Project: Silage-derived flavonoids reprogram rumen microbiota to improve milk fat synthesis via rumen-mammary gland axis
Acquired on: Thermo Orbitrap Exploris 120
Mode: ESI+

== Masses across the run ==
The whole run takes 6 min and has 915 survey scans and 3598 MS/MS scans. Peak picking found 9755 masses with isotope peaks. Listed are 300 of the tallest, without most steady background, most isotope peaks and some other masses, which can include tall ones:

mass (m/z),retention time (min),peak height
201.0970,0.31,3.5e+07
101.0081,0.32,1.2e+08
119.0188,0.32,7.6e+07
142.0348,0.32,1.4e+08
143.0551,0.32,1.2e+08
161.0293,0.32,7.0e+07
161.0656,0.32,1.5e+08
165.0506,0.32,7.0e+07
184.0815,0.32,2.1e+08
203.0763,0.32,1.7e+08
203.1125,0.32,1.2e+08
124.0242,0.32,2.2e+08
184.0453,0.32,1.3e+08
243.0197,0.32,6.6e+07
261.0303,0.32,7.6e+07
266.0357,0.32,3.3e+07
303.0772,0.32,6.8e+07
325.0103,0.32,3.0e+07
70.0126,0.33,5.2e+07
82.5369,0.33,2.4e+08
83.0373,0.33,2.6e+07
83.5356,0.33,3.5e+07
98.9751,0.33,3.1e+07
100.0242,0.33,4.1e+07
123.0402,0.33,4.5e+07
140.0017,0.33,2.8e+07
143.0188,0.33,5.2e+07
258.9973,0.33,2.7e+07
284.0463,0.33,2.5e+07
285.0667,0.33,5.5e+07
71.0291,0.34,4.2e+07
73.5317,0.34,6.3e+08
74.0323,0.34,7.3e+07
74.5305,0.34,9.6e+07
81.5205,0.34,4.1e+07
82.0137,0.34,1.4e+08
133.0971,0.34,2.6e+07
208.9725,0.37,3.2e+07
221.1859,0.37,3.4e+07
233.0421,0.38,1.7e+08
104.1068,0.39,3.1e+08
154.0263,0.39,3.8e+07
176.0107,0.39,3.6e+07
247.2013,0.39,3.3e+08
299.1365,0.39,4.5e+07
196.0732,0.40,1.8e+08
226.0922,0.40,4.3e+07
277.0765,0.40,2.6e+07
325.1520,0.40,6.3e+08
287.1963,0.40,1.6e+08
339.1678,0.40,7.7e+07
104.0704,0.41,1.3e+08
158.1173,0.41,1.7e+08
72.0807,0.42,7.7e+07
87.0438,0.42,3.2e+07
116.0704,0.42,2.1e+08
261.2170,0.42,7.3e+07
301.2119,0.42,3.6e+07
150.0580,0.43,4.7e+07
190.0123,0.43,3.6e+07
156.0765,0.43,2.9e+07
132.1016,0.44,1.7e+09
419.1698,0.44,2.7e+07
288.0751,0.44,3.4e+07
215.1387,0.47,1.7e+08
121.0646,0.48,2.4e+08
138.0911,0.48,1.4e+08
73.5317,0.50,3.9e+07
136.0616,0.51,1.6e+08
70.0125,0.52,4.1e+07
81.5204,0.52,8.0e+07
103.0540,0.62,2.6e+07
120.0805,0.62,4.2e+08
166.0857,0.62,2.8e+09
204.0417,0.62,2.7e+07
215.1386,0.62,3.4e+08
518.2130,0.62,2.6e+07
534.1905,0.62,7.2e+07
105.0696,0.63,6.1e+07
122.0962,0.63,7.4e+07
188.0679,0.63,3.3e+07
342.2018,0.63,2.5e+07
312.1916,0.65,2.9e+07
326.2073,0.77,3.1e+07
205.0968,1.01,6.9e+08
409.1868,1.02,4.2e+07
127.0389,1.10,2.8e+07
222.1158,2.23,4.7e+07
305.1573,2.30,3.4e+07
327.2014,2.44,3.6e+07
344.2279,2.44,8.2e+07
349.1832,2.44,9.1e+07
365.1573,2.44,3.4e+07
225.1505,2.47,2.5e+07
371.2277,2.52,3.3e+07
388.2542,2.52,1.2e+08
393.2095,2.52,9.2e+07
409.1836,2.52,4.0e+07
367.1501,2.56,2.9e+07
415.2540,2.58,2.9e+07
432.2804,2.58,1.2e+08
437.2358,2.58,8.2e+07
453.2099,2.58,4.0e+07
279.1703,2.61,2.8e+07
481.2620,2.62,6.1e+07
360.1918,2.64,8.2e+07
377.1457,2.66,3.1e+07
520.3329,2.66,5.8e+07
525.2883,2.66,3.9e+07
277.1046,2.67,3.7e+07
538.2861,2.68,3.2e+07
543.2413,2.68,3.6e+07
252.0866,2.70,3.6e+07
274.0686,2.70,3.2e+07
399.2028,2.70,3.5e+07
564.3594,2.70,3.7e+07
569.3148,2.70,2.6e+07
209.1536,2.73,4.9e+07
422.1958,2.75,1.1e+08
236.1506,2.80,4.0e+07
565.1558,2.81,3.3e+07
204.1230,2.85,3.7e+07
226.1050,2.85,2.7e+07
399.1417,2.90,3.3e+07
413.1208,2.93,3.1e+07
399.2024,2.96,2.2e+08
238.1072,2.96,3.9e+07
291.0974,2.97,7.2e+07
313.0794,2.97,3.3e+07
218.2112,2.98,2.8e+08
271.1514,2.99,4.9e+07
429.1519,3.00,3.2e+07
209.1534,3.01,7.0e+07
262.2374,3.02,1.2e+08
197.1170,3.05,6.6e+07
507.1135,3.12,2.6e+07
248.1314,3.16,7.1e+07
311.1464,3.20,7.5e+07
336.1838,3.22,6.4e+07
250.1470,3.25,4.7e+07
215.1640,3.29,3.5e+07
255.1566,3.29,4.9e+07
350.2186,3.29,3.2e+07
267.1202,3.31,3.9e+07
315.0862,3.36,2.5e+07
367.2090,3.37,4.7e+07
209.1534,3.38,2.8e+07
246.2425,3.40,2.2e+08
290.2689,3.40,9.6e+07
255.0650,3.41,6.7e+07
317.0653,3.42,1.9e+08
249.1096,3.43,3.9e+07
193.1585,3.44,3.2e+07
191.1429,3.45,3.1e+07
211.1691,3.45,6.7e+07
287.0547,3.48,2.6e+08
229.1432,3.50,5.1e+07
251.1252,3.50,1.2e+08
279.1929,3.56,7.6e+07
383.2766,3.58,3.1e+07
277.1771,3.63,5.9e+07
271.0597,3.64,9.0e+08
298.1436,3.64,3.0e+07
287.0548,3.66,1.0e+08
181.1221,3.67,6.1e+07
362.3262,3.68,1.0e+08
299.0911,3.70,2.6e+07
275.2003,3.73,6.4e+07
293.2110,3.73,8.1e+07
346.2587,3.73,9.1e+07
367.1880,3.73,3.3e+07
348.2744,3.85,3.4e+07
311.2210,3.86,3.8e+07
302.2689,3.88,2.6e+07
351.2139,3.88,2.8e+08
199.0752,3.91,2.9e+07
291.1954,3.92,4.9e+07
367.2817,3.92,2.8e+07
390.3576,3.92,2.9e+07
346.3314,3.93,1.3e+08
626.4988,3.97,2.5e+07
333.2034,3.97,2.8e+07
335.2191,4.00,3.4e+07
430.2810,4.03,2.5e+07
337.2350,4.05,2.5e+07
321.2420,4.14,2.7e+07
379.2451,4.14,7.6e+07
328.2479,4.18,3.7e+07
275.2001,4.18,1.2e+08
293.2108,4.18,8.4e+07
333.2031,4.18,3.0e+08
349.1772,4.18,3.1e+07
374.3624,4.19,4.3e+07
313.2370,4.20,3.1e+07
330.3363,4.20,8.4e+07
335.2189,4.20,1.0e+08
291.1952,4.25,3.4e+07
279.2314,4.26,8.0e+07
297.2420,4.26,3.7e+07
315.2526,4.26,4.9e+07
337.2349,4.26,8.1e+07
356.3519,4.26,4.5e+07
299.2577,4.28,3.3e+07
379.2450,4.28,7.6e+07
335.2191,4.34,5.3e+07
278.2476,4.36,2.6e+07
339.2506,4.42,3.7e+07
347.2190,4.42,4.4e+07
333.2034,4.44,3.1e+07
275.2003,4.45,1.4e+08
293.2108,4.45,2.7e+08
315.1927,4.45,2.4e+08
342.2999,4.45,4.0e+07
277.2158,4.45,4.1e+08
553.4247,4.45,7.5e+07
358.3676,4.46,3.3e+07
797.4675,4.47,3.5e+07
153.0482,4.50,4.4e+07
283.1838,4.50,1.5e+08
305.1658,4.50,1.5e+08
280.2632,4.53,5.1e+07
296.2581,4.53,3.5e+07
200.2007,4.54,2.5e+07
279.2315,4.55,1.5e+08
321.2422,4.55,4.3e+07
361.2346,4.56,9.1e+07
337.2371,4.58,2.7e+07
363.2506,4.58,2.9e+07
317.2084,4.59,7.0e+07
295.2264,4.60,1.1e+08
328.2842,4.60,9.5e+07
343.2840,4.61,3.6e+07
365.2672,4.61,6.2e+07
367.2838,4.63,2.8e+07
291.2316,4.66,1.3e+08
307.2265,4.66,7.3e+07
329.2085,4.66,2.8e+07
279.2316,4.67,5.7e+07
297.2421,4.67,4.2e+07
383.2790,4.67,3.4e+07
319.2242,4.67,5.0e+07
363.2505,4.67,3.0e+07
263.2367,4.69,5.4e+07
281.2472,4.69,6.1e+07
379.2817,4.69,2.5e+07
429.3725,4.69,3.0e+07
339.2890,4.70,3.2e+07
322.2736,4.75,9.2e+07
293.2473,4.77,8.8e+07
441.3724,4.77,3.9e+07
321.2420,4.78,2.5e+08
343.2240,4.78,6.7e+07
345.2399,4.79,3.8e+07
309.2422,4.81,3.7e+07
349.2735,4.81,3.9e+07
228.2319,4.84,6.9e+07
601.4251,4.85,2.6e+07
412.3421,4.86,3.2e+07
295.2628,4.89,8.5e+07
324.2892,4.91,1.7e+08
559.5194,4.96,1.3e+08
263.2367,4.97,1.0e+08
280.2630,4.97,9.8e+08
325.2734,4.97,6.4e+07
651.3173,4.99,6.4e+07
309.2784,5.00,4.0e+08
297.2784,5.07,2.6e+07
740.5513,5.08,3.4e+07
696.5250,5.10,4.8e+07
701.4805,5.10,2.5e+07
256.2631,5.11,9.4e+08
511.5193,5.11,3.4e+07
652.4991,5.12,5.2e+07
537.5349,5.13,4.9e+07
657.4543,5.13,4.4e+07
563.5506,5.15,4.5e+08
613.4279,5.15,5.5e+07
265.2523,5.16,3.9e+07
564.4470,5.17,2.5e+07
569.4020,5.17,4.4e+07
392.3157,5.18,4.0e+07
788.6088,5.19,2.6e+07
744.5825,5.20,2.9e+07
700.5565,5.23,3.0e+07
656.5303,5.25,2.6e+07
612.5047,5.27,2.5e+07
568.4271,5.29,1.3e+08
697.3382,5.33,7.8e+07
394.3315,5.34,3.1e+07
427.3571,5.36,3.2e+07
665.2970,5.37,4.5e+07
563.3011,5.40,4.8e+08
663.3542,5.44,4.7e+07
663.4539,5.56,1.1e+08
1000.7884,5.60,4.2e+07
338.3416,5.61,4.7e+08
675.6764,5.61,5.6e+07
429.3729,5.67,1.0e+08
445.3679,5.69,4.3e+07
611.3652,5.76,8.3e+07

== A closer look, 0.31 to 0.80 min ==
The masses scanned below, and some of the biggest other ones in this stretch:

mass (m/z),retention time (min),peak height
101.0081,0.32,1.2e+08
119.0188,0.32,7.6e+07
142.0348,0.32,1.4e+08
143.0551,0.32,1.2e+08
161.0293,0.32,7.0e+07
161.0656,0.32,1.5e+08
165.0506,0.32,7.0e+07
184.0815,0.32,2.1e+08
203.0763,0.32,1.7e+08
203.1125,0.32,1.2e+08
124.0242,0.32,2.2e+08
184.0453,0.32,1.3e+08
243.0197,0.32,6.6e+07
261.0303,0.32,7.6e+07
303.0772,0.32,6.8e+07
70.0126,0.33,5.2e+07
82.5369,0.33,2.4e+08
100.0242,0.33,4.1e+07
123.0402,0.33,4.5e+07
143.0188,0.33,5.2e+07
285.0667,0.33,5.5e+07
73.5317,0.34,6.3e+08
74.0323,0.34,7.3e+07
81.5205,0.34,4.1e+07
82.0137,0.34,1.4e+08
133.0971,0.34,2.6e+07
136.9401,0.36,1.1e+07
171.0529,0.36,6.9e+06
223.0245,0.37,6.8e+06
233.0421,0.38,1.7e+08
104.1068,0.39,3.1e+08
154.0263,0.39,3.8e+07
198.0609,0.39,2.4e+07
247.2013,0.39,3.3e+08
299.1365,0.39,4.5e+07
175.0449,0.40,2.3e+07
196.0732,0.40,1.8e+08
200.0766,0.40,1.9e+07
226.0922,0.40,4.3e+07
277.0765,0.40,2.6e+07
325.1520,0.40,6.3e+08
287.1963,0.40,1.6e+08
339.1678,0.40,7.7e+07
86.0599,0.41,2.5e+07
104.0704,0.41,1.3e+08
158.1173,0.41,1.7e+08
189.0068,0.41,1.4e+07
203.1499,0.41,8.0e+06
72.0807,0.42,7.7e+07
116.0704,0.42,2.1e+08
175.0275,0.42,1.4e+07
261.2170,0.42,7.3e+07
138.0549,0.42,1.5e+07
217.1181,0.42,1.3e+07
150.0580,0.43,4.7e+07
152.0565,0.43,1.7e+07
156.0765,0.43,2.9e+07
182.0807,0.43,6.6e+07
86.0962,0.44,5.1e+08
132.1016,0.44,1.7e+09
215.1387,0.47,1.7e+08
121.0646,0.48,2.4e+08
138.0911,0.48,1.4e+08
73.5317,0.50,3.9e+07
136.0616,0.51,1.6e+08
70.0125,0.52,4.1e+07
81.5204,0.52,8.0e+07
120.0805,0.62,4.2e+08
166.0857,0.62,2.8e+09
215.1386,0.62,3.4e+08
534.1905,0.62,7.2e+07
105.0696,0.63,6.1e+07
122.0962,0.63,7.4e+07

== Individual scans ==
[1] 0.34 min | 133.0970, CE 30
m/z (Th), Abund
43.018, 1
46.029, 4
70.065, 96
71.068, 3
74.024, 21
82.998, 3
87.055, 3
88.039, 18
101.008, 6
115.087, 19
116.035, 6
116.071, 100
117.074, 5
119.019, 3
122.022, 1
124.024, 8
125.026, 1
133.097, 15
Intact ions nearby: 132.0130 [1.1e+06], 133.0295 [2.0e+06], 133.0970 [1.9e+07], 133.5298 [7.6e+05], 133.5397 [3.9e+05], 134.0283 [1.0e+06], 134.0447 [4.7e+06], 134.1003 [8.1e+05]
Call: Likely Ornithine, NCCCC(N)C(=O)O (C5H12N2O2, [M+H]+). (p = 0.80). Class: Carboxylic acids and derivatives.
Ranked candidates for C5H12N2O2 [M+H]+:
  Ornithine, NCCCC(N)C(=O)O 0.80
  other 0.20
Peak formulas, by exact mass:
  70.065 C4H8N+ (loss of CH5NO2)
  74.024 C2H4NO2+ (loss of C3H9N)
  88.039 C3H6NO2+ (loss of C2H7N)
  115.087 C5H11N2O+ (loss of H2O)
  116.071 C5H10NO2+ (loss of NH3)
  133.097 precursor

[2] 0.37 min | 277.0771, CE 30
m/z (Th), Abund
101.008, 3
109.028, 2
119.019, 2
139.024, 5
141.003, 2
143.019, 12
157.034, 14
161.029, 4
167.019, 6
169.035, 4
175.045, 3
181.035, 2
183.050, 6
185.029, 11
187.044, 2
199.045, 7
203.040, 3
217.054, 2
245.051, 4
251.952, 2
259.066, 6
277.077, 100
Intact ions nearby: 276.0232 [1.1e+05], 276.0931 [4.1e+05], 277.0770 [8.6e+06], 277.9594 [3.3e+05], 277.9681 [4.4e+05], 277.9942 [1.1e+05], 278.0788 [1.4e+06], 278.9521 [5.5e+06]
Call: Precursor loses H2O to 259.066, CH4O to 245.051. No formula scored well. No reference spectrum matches.

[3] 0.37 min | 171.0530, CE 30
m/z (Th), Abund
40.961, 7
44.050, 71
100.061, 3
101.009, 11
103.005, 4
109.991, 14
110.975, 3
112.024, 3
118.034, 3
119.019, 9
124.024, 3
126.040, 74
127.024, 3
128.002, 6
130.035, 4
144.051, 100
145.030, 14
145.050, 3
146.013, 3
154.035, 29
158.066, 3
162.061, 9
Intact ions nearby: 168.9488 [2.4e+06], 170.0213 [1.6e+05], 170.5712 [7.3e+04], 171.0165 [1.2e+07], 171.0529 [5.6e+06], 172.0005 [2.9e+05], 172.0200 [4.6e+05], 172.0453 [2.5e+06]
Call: Appears at about the same time as scan 1, and together they fit one molecule, C5H12N2O2, as [M+H]+ there and [M+K]+ here. So this ion is probably C5H12KN2O2+.

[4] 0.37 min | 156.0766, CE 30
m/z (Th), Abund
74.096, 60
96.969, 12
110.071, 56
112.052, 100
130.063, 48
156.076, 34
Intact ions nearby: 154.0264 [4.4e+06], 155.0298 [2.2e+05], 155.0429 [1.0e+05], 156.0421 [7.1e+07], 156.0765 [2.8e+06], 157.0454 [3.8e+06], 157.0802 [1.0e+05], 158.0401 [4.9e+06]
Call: Ion formula C6H10N3O2+; adduct and structure open. The spectrum may be mixed.

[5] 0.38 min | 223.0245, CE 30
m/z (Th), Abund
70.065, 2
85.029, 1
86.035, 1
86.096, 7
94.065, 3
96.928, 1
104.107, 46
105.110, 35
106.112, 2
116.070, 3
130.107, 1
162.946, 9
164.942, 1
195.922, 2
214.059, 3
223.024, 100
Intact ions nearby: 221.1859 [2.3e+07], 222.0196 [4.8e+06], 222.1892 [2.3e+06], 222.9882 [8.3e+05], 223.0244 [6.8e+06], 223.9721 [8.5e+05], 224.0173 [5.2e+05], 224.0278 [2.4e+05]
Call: No formula scored well. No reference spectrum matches.

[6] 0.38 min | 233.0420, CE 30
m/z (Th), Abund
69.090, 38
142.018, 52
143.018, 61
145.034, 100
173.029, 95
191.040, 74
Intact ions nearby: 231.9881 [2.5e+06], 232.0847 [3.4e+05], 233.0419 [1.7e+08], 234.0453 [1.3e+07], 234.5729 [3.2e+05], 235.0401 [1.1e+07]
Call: Best ion formula, uncertain: C7H14KO6+. Another ion of the same compound would help confirm this. Much of the strong signal is not assigned to this ion.

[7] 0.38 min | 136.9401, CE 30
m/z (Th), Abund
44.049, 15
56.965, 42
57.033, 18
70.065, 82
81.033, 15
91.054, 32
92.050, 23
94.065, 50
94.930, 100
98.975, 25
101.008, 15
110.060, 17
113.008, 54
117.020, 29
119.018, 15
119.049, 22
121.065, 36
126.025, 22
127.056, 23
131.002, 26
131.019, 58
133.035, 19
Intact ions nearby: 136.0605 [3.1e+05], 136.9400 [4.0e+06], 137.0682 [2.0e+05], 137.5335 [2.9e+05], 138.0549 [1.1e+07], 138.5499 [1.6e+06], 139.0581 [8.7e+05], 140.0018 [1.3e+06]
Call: Precursor loses C2H2O to 94.930. No formula scored well. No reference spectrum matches.

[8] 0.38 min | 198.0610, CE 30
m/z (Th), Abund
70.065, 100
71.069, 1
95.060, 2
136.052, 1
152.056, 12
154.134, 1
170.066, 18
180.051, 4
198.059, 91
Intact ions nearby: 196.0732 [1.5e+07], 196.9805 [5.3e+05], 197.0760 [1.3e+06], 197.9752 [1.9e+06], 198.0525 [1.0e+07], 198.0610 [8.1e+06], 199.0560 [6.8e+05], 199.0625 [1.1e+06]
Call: Tentative formulas, best first: C5H12NO7+, score 0.93. The first would be C5H11NO7 as [M+H]+. Under C5H12NO7+: assigned product ions: 170.066 C4H12NO6+, 152.056 C4H10NO5+. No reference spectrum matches. The spectrum may be mixed.

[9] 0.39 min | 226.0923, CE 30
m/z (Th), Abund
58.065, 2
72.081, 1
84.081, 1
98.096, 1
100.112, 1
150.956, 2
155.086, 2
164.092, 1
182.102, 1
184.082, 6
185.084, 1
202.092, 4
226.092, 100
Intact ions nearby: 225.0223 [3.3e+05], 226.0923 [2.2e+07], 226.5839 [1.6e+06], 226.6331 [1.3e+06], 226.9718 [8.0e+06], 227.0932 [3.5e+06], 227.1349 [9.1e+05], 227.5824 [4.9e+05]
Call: Precursor loses C2H2O to 184.082, CO2 to 182.102. Small ions: 58.065 C3H8N+. No formula scored well. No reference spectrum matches.

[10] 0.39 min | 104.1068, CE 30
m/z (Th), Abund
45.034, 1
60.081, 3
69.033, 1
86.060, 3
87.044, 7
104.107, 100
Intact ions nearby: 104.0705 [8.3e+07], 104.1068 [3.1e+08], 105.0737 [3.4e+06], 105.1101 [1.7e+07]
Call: Ion formula C5H14NO+; adduct and structure open. This scan alone may not settle the call.

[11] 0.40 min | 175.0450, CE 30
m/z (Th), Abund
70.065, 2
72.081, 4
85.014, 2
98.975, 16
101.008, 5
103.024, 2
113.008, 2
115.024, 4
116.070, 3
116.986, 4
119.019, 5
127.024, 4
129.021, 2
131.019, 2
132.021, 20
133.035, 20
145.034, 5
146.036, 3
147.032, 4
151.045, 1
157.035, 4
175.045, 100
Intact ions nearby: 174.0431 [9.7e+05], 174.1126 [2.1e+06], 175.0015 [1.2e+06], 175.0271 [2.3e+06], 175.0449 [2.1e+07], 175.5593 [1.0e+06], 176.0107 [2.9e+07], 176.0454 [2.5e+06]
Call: Precursor loses H2O to 157.035, CH2O to 145.034, C2H2O to 133.035, C2H4O2 to 115.024. No formula scored well. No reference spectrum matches.

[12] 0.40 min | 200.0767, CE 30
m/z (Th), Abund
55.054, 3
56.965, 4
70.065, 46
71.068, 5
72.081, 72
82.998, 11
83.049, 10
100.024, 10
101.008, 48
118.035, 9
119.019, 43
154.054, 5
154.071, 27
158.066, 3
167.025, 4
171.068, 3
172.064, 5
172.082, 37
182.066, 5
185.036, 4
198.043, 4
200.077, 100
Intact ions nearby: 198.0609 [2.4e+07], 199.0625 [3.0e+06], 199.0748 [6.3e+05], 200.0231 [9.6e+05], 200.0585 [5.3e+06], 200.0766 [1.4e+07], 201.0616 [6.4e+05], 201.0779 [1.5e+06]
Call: Precursor loses CO to 172.082, CH2O2 to 154.071. No formula scored well. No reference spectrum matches.

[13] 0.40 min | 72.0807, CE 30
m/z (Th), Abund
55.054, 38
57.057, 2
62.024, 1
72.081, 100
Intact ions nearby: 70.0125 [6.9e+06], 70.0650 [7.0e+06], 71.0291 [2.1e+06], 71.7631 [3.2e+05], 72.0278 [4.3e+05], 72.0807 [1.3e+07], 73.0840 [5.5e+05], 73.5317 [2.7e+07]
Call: Ion formula C4H10N+; adduct and structure open. (p = 1.00).
Peak formulas, by exact mass:
  55.054 C4H7+ (loss of NH3)
  72.081 precursor

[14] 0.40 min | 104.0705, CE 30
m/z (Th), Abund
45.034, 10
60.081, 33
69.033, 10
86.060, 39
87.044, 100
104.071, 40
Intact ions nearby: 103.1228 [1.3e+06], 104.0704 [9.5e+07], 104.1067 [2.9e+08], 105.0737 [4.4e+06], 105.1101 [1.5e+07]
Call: Likely gamma-Aminobutyric acid, NCCCC(=O)O (C4H9NO2, [M+H]+). (p = 0.72) The spectrum may be mixed.
Ranked candidates for C4H9NO2 [M+H]+:
  gamma-Aminobutyric acid, NCCCC(=O)O 0.72
  other 0.28
Peak formulas, by exact mass:
  45.034 C2H5O+ (loss of C2H5NO)
  60.081 C3H10N+ (loss of CO2)
  69.033 C4H5O+ (loss of H2O + NH3)
  86.060 C4H8NO+ (loss of H2O)
  87.044 C4H7O2+ (loss of NH3)
  104.071 precursor

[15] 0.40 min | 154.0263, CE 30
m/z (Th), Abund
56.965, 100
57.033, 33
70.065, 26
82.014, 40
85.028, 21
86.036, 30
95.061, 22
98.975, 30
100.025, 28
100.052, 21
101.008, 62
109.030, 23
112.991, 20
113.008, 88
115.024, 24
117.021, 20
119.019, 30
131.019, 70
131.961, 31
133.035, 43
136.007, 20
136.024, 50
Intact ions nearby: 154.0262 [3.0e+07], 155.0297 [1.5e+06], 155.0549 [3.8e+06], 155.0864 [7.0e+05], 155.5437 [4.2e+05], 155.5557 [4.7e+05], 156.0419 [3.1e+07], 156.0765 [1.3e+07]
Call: Small ions: 85.028 C4H5O2+, 70.065 C4H8N+, 57.033 C3H5O+. Often a marker: 70.065 (proline immonium); isomers are possible. No formula scored well. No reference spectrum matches.

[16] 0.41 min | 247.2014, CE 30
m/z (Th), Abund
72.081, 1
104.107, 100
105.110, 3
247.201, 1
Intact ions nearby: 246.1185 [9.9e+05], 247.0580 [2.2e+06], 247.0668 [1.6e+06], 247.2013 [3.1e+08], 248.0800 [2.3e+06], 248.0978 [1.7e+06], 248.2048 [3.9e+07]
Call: Best ion formula, uncertain: C12H27N2O3+. (p = 0.68).
Peak formulas, by exact mass:
  104.107 C5H14NO+
  247.201 precursor

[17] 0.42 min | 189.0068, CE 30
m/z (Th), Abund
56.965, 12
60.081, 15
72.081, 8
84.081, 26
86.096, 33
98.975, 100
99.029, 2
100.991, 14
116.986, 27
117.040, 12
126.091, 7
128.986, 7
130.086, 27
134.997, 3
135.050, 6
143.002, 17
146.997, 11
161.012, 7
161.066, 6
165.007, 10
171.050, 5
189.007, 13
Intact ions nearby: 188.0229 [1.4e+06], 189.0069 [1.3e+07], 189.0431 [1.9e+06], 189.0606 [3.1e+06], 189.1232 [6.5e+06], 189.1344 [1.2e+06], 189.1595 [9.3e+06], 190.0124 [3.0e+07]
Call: No formula scored well. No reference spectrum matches. The spectrum may be mixed.

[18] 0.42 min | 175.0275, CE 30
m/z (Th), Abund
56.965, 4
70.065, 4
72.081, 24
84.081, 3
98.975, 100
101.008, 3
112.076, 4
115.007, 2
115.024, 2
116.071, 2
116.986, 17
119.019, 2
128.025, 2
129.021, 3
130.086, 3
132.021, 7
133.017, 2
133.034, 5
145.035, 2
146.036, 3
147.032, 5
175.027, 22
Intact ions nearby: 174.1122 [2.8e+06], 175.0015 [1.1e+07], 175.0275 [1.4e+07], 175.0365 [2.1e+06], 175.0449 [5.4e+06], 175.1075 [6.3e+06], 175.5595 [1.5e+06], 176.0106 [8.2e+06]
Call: Likely metal adduct ion. (p = 0.57) The spectrum may be mixed.

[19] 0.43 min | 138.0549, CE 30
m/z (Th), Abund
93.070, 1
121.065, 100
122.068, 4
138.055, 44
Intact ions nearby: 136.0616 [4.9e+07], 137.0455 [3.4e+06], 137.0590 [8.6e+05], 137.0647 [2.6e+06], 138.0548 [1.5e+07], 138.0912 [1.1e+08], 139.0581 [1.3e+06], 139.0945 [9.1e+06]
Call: Best ion formula, uncertain: C7H8NO2+. Much of the strong signal is not assigned to this ion. The spectrum may be mixed.

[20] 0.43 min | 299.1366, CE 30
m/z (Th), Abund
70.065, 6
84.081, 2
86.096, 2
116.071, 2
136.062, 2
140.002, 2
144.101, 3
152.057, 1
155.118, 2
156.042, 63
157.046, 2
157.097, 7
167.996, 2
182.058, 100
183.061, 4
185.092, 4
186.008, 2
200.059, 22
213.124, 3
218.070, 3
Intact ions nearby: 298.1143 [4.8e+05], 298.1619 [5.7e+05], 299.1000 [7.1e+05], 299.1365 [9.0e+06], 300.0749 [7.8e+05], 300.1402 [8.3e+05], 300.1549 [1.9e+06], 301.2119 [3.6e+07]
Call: Tentative formulas, best first: C10H24N2O6P+, score 0.53. The first would be C10H23N2O6P as [M+H]+. Under C10H24N2O6P+: fragments: 185.092 C8H13N2O3+, 182.058 C5H13NO4P+, 157.097 C7H13N2O2+, 156.042 C3H11NO4P+, 70.065 C4H8N+. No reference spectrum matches.

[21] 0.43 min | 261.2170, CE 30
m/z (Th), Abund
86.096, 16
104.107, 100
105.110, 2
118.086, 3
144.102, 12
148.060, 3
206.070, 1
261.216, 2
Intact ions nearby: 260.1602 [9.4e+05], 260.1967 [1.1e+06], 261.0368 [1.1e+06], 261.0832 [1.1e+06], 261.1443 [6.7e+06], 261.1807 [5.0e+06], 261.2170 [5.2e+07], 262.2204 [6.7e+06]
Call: Tentative formulas, best first: C13H29N2O3+, score 0.90. The first would be C13H28N2O3 as [M+H]+. Under C13H29N2O3+: peaks explained: 144.102 C7H14NO2+, 104.107 C5H14NO+, 86.096 C5H12N+. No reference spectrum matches.

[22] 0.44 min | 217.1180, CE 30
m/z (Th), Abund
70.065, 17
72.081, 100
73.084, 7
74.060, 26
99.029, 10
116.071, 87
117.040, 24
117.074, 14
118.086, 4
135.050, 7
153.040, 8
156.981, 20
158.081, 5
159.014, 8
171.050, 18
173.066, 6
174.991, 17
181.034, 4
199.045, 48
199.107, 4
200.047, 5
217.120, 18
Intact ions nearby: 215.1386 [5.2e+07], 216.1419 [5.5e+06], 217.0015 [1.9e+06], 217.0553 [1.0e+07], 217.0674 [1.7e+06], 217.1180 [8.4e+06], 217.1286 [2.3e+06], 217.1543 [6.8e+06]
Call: C9H17N2O4+; most likely C9H16N2O4 as [M+H]+. No structure assigned. (p = 0.99). Class: Carboxylic acids and derivatives.
Peak formulas, by exact mass:
  70.065 C4H8N+
  72.081 C4H10N+
  74.060 C3H8NO+
  116.071 C5H10NO2+
  158.081 C7H12NO3+ (loss of C2H5NO)
  199.107 C9H15N2O3+ (loss of H2O)
  217.120 precursor

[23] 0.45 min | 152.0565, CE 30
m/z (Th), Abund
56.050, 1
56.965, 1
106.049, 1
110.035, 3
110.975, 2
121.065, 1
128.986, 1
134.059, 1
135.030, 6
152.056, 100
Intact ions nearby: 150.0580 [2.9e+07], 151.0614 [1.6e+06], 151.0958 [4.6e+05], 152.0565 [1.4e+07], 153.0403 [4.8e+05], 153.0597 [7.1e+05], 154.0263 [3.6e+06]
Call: Ion formula C5H6N5O+; adduct and structure open. (p = 1.00).
Peak formulas, by exact mass:
  56.050 C3H6N+ (loss of C2N4O)
  110.035 C4H4N3O+ (loss of CH2N2)
  135.030 C5H3N4O+ (loss of NH3)
  152.056 precursor

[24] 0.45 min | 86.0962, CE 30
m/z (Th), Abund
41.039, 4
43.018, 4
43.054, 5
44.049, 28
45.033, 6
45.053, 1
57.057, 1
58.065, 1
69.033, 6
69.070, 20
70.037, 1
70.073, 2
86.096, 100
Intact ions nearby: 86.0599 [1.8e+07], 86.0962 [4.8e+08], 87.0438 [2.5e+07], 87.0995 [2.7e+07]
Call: Ion formula C5H12N+; adduct and structure open. (p = 1.00).
Peak formulas, by exact mass:
  41.039 C3H5+ (loss of C2H7N)
  43.054 C3H7+ (loss of C2H5N)
  44.049 C2H6N+ (loss of C3H6)
  69.070 C5H9+ (loss of NH3)
  86.096 precursor

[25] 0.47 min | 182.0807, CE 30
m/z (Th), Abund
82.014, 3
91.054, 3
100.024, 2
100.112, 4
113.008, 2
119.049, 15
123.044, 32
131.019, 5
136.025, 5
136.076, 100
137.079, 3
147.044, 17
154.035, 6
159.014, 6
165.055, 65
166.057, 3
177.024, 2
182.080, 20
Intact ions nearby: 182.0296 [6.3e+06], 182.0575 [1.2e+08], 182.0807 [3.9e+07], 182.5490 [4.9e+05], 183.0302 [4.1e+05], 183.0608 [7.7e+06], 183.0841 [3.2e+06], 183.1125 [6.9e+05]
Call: Tyrosine, C9H11NO3, [M+H]+, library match (level 2). SMILES NC(Cc1ccc(O)cc1)C(=O)O Stereochemistry is not determined. Belongs to Organic acids and derivatives > Carboxylic acids and derivatives.
Peak formulas, by exact mass:
  91.054 C7H7+ (loss of C2H5NO3)
  119.049 C8H7O+ (loss of CH5NO2)
  123.044 C7H7O2+ (loss of C2H5NO)
  136.076 C8H10NO+ (loss of CH2O2)
  147.044 C9H7O2+ (loss of H2O + NH3)
  165.055 C9H9O3+ (loss of NH3)
  182.080 precursor

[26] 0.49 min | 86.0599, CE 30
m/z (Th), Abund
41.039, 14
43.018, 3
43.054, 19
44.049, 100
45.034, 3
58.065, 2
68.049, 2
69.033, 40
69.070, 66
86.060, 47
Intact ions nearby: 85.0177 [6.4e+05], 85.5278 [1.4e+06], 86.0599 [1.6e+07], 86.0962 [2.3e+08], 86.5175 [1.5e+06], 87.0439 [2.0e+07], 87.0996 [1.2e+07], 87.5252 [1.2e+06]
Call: Ion formula C4H8NO+; adduct and structure open. Possibly formed in the source. (p = 1.00).
Peak formulas, by exact mass:
  41.039 C3H5+ (loss of CH3NO)
  43.054 C3H7+ (loss of HNCO)
  44.049 C2H6N+ (loss of C2H2O)
  69.033 C4H5O+ (loss of NH3)
  86.060 precursor

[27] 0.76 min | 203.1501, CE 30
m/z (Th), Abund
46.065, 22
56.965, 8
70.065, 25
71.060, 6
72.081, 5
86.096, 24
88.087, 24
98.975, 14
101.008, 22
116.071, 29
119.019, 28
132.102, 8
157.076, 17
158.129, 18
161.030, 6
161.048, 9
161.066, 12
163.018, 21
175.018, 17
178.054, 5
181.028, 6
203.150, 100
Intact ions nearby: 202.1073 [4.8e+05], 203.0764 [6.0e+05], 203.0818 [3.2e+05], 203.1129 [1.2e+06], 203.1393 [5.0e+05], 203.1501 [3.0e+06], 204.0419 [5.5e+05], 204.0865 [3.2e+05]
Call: C8H19N4O2+; most likely C8H18N4O2 as [M+H]+. No structure assigned. The spectrum may be mixed.

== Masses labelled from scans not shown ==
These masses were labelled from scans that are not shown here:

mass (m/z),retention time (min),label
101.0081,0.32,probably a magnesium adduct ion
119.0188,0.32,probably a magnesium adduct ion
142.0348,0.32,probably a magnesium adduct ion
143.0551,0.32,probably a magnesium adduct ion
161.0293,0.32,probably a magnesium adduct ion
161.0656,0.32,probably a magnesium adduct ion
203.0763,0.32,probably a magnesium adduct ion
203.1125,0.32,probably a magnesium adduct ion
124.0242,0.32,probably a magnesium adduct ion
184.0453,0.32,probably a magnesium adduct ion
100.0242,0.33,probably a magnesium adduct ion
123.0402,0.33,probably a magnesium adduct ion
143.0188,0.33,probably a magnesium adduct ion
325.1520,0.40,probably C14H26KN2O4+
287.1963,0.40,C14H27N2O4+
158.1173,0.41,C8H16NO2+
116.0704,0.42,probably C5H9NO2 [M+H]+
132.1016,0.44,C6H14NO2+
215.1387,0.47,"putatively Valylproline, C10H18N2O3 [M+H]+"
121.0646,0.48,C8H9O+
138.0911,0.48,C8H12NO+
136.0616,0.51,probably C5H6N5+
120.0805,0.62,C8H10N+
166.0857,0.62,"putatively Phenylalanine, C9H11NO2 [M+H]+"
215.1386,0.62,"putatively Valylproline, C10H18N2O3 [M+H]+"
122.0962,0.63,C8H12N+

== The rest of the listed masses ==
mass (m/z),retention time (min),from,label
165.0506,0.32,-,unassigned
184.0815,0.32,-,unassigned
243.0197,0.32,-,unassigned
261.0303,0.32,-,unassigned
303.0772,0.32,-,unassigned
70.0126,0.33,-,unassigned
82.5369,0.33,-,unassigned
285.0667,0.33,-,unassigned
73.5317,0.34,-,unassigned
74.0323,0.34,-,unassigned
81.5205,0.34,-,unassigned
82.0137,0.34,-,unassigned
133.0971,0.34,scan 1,"likely Ornithine, C5H12N2O2 [M+H]+"
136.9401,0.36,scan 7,unassigned
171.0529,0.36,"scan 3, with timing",probably [M+K]+ of the molecule that gives 133.0971 (likely Ornithine)
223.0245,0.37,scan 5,unassigned
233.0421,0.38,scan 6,tentatively C7H14KO6+ (the spectrum may be mixed)
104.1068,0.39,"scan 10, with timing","C5H14NO+, probably an in-source fragment of the molecule that gives 247.2013 (tentatively C12H27N2O3+)"
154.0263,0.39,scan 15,unassigned
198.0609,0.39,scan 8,unassigned
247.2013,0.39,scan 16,tentatively C12H27N2O3+
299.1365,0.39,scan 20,unassigned
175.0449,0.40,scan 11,unassigned
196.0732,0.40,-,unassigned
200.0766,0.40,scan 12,unassigned
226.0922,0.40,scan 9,unassigned
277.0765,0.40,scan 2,unassigned
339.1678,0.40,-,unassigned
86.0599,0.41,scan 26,C4H8NO+
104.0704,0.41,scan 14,"likely gamma-Aminobutyric acid, C4H9NO2 [M+H]+ (the spectrum may be mixed)"
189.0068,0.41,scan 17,unassigned
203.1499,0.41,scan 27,probably C8H18N4O2 [M+H]+ (the spectrum may be mixed)
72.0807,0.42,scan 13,C4H10N+
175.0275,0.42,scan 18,probably a metal adduct ion
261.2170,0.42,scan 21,unassigned
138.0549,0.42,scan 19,tentatively C7H8NO2+ (the spectrum may be mixed)
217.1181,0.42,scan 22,probably C9H16N2O4 [M+H]+
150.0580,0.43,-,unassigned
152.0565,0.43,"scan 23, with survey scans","probably an isotope peak of 150.0580, and not the ion that its scan alone suggests"
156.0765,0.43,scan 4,probably C6H10N3O2+ (the spectrum may be mixed)
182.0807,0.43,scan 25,"putatively Tyrosine, C9H11NO3 [M+H]+"
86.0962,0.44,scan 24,C5H12N+
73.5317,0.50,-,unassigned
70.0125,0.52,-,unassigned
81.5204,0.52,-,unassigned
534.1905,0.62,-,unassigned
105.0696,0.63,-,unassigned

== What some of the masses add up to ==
- At 0.34 min, 2 masses probably come from one molecule, likely Ornithine (C5H12N2O2): 133.0971 [M+H]+ and 171.0529 [M+K]+.